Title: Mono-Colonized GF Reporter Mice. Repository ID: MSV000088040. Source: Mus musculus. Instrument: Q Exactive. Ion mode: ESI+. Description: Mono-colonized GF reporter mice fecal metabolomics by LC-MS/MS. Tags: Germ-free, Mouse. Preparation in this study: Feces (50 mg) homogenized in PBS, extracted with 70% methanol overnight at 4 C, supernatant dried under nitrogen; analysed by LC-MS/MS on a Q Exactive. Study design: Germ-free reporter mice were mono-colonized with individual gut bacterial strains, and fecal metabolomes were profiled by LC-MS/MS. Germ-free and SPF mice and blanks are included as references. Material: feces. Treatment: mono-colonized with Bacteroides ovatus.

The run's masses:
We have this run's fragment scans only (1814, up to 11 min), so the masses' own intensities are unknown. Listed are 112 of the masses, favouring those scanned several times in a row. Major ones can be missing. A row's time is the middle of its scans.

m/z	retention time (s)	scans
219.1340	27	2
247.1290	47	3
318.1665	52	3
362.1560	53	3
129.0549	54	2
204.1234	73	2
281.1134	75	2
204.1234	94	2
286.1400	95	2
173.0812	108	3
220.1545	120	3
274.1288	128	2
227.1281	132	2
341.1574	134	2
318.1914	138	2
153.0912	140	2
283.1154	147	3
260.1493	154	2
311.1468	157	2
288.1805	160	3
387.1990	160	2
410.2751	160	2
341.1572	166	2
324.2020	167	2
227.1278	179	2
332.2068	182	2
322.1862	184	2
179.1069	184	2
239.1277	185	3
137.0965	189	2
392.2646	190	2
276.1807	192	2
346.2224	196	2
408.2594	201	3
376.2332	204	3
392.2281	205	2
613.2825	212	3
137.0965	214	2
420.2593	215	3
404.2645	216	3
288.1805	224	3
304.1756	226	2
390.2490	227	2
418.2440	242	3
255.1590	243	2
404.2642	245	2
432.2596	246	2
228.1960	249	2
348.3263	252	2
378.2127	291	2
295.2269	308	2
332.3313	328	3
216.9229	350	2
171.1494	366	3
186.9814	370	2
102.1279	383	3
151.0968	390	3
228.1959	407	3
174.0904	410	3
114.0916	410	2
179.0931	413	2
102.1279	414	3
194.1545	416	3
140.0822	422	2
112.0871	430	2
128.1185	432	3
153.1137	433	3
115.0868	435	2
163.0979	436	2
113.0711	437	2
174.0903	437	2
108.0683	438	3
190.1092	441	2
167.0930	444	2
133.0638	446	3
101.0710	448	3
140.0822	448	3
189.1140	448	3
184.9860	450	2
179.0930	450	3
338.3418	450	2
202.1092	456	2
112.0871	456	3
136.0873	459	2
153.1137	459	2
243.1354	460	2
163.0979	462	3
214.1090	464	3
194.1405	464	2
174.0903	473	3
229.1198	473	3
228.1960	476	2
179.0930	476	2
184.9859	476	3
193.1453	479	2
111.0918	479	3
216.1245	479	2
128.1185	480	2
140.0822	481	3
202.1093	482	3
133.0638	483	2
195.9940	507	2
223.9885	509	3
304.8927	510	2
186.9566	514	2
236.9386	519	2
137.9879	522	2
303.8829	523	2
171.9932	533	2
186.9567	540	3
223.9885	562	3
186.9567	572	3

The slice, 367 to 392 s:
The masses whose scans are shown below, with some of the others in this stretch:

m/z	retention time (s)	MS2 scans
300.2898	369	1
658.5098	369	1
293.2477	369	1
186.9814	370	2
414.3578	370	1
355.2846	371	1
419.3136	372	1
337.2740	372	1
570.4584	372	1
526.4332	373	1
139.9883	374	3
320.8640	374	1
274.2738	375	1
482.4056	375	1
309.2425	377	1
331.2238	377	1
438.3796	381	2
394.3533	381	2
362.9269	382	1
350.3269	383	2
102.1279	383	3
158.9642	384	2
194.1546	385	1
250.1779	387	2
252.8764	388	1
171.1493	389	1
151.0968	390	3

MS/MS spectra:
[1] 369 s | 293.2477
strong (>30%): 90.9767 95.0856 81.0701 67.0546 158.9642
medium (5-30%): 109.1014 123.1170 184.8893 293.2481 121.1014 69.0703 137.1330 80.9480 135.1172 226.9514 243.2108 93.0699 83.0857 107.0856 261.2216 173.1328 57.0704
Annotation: Composition C19H33O2+; not identified further.
Assigned peaks: 57.0704 = C4H9+ | 67.0546 = C5H7+ | 69.0703 = C5H9+ | 81.0701 = C6H9+ | 83.0857 = C6H11+ | 93.0699 = C7H9+ | 95.0856 = C7H11+ | 107.0856 = C8H11+ | 109.1014 = C8H13+ | 121.1014 = C9H13+ | 123.1170 = C9H15+ | 135.1172 = C10H15+ | 137.1330 = C10H17+ | 243.2108 = C18H27+ | 261.2216 = C18H29O+ loss of CH4O | 293.2481 = C19H33O2+ precursor

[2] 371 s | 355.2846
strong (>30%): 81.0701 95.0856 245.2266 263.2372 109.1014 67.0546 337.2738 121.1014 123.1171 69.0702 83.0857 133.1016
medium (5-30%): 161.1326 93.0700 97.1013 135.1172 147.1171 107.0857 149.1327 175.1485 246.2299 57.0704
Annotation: C21H39O4+; most likely C21H38O4 as [M+H]+. No structure assigned.
Assigned peaks: 57.0704 = C4H9+ | 67.0546 = C5H7+ | 69.0702 = C5H9+ | 81.0701 = C6H9+ | 83.0857 = C6H11+ | 93.0700 = C7H9+ | 95.0856 = C7H11+ | 97.1013 = C7H13+ | 107.0857 = C8H11+ | 109.1014 = C8H13+ | 121.1014 = C9H13+ | 123.1171 = C9H15+ | 133.1016 = C10H13+ | 135.1172 = C10H15+ | 147.1171 = C11H15+ | 149.1327 = C11H17+ | 161.1326 = C12H17+ | 175.1485 = C13H19+ | 245.2266 = C18H29+ | 263.2372 = C18H31O+ loss of C3H8O3 | 337.2738 = C21H37O3+ loss of H2O

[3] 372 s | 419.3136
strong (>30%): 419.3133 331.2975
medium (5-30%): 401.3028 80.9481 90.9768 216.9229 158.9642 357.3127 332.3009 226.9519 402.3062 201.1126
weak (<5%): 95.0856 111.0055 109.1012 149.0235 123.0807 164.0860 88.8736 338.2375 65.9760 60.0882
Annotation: C24H44NaO4+; most likely C24H44O4 as [M+Na]+. No structure assigned.

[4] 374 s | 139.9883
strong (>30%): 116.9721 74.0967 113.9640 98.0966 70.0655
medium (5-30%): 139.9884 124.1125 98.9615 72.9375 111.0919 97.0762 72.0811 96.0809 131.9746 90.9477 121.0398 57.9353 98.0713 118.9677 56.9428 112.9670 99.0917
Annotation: Reads as inorganic or metal-containing ion. A better scan would help confirm this.

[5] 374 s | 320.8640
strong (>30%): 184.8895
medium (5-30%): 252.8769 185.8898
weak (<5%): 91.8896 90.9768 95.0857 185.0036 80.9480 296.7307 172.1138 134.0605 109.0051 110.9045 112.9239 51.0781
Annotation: Reads as inorganic or metal-containing ion.

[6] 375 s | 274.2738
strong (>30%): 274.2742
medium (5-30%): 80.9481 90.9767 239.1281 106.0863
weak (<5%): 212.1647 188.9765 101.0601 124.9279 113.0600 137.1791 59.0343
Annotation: Composition C16H36NO2+; not identified further. A better scan would help confirm this.

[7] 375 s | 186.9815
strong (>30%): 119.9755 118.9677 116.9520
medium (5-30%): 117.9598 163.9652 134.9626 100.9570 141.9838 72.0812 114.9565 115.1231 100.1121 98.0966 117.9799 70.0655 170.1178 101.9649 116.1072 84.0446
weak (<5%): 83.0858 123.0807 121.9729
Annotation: Reads as inorganic or metal-containing ion.

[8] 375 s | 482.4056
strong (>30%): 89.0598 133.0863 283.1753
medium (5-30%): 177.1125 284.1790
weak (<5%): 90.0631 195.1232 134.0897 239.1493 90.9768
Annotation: C25H56NO7+; most likely C25H52O7 as [M+NH4]+. No structure assigned. Likely class: Organooxygen compounds.
Structure candidates for C25H52O7 [M+NH4]+, most likely first: CCCCCCCCCCCCCOCCOCCOCCOCCOCCOCCO, p=27% | CCCCCCCCCCCC(C)OCCOCCOCCOCCOCCOCCO (in silico), p=8% | not listed, p=65%
Assigned peaks: 283.1753 = C12H27O7+

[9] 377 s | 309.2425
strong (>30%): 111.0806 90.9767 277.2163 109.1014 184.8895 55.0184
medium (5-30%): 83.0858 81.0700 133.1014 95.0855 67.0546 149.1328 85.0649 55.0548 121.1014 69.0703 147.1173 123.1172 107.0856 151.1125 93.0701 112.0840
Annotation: C19H33O3+; most likely C19H32O3 as [M+H]+. No structure assigned. Likely class: Fatty Acyls.
Structure candidates for C19H32O3 [M+H]+, most likely first: CCCCCCC1C=CC(=O)C1CCCCCCC(=O)OC, p=10% | not listed, p=90%
Assigned peaks: 55.0184 = C3H3O+ | 55.0548 = C4H7+ | 67.0546 = C5H7+ | 69.0703 = C5H9+ | 81.0700 = C6H9+ | 83.0858 = C6H11+ | 85.0649 = C5H9O+ | 93.0701 = C7H9+ | 95.0855 = C7H11+ | 107.0856 = C8H11+ | 109.1014 = C8H13+ | 111.0806 = C7H11O+ | 121.1014 = C9H13+ | 123.1172 = C9H15+ | 133.1014 = C10H13+ | 147.1173 = C11H15+ | 149.1328 = C11H17+ | 151.1125 = C10H15O+ | 277.2163 = C18H29O2+ loss of CH4O

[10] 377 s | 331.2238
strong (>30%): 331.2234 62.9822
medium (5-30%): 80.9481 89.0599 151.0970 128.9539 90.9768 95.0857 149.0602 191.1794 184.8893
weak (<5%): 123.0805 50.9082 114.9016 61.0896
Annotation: Elutes with scan 9, and together they fit one molecule, C19H32O3, as [M+H]+ there and [M+Na]+ here. That would make the ion C19H32NaO3+.

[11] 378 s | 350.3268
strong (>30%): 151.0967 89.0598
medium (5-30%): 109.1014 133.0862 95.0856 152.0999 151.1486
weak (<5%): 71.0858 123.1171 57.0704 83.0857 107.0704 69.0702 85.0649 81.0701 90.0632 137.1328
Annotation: Tentatively 2-[2-(2-tridecoxyethoxy)ethoxy]ethanol, CCCCCCCCCCCCCOCCOCCOCCO or a related isomer (C19H40O4, [M+NH4]+). Likely class: Organooxygen compounds.
Structure candidates for C19H40O4 [M+NH4]+, most likely first: 2-[2-(2-tridecoxyethoxy)ethoxy]ethanol, CCCCCCCCCCCCCOCCOCCOCCO, p=38% | 2-[2-(2-tridecan-2-yloxyethoxy)ethoxy]ethanol, CCCCCCCCCCCC(C)OCCOCCOCCO, p=5% | 2-[2-[2-(11-methyldodecoxy)ethoxy]ethoxy]ethanol, CC(C)CCCCCCCCCCOCCOCCOCCO, p=4% | not listed, p=53%
Assigned peaks: 71.0858 = C5H11+ | 95.0856 = C7H11+ | 109.1014 = C8H13+ | 151.0967 = C6H15O4+ | 151.1486 = C11H19+

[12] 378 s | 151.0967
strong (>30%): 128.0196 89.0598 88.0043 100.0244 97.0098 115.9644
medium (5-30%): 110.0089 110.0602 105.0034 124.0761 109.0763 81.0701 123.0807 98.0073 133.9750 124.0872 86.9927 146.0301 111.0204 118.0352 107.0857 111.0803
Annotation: Composition C6H15O4+; not identified further. Some main peaks are unassigned, so the spectrum may be mixed.

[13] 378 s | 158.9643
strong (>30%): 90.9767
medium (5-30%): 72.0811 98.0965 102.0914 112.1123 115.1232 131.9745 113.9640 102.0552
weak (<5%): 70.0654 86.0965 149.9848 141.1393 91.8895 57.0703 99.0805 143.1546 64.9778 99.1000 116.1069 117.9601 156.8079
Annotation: Reads as salt cluster ion. A better scan would help confirm this.

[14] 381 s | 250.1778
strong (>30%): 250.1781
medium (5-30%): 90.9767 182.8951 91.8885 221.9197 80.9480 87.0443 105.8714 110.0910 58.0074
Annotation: Composition C13H25NNaO2+; not identified further. Another ion of the same compound would help confirm this.

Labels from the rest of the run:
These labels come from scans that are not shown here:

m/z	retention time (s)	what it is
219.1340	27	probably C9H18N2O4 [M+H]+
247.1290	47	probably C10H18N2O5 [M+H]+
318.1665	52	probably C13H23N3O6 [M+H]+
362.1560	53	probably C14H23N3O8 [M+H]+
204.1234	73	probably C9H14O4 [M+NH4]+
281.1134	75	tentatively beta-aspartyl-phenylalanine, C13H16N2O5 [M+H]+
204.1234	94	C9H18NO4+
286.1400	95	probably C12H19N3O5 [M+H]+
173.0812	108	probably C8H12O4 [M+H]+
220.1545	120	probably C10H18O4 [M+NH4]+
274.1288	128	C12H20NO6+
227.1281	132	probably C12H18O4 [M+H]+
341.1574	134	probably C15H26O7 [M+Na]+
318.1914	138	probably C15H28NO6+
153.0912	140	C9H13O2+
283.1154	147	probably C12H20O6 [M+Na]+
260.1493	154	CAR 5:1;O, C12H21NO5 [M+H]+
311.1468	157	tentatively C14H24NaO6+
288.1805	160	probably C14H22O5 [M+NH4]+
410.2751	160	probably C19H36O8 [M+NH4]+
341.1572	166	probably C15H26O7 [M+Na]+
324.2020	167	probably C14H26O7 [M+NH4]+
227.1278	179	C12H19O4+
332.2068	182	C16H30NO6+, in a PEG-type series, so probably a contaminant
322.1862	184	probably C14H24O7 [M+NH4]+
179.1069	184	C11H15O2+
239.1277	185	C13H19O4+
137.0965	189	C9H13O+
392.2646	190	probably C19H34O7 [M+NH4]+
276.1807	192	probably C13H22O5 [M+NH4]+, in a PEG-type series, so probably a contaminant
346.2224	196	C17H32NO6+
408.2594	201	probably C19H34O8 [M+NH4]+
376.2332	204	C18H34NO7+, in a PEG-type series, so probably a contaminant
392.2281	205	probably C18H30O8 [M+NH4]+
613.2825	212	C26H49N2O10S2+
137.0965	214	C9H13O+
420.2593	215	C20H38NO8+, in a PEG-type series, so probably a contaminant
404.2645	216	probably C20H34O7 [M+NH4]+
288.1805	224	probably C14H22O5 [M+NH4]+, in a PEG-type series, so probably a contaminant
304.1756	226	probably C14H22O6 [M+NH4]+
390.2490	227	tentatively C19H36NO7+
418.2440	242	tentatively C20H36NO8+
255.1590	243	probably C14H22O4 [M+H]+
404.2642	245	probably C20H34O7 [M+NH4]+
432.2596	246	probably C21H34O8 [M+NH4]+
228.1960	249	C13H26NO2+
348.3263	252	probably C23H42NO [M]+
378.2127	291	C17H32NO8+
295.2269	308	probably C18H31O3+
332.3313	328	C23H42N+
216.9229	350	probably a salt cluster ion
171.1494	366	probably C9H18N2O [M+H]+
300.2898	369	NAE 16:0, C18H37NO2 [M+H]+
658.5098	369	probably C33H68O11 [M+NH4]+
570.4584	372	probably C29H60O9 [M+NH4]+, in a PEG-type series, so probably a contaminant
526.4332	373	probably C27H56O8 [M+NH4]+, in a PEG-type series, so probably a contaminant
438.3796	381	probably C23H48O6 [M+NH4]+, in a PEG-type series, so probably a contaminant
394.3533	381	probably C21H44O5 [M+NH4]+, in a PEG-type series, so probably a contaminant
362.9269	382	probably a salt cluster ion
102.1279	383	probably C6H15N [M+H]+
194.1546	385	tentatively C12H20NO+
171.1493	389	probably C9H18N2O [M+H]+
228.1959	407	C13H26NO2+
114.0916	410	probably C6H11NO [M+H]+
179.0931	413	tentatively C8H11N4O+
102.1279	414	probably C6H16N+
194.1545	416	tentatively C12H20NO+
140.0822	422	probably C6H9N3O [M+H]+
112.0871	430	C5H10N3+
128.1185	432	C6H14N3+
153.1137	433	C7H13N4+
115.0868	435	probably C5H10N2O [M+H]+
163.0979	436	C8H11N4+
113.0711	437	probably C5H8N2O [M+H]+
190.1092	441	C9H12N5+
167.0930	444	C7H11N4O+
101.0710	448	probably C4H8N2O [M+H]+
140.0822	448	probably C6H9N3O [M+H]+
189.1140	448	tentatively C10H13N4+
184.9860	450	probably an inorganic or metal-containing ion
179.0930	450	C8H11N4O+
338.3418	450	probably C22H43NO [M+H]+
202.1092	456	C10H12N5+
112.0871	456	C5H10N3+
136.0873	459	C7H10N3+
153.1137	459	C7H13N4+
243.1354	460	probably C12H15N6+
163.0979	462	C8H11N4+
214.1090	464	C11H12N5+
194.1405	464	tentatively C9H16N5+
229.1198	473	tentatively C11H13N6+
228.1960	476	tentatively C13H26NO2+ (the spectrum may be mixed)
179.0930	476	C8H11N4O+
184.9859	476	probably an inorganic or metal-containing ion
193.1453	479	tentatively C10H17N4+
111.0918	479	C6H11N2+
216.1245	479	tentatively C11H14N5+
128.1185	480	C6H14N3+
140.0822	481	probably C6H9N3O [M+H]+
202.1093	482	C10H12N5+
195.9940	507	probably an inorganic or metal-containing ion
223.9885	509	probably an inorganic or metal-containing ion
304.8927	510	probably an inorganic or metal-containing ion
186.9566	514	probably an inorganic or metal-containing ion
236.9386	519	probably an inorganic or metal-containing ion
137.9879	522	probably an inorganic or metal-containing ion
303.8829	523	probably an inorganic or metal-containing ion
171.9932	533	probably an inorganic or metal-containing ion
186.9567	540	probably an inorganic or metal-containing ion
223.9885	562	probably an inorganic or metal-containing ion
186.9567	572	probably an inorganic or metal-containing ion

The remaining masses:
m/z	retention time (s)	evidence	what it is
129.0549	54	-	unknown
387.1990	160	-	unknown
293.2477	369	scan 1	C19H33O2+
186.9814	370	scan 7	probably an inorganic or metal-containing ion
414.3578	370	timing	probably [M+NH4]+ of the molecule that gives 419.3136 (C24H44O4)
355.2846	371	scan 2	probably C21H38O4 [M+H]+
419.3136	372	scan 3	probably C24H44O4 [M+Na]+
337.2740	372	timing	probably [M+H-H2O]+ of the molecule that gives 355.2846 (C21H38O4)
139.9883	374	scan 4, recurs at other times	probably an inorganic or metal-containing ion (perhaps background, or a peak's tail)
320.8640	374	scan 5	probably an inorganic or metal-containing ion
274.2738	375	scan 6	probably C16H36NO2+
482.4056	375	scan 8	probably C25H52O7 [M+NH4]+, in a PEG-type series, so probably a contaminant
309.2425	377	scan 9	probably C19H32O3 [M+H]+
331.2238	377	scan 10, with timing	probably [M+Na]+ of the molecule that gives 309.2425 (C19H32O3)
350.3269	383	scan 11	tentatively 2-[2-(2-tridecoxyethoxy)ethoxy]ethanol or an isomer, C19H40O4 [M+NH4]+, usually a lab contaminant
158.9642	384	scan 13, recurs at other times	probably a salt cluster ion (perhaps background, or a peak's tail)
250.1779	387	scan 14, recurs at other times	probably C13H25NNaO2+ (perhaps background, or a peak's tail)
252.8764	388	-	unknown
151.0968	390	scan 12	probably C6H15O4+ (the spectrum may be mixed)
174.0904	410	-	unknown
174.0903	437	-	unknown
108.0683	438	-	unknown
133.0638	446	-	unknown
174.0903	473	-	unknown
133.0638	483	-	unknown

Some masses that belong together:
- At 371 s, 2 masses probably come from one molecule, C21H38O4: 355.2846 [M+H]+ and 337.2740 [M+H-H2O]+.
- At 372 s, 2 masses probably come from one molecule, C24H44O4: 419.3136 [M+Na]+ and 414.3578 [M+NH4]+.
- At 377 s, 2 masses probably come from one molecule, C19H32O3: 309.2425 [M+H]+ and 331.2238 [M+Na]+.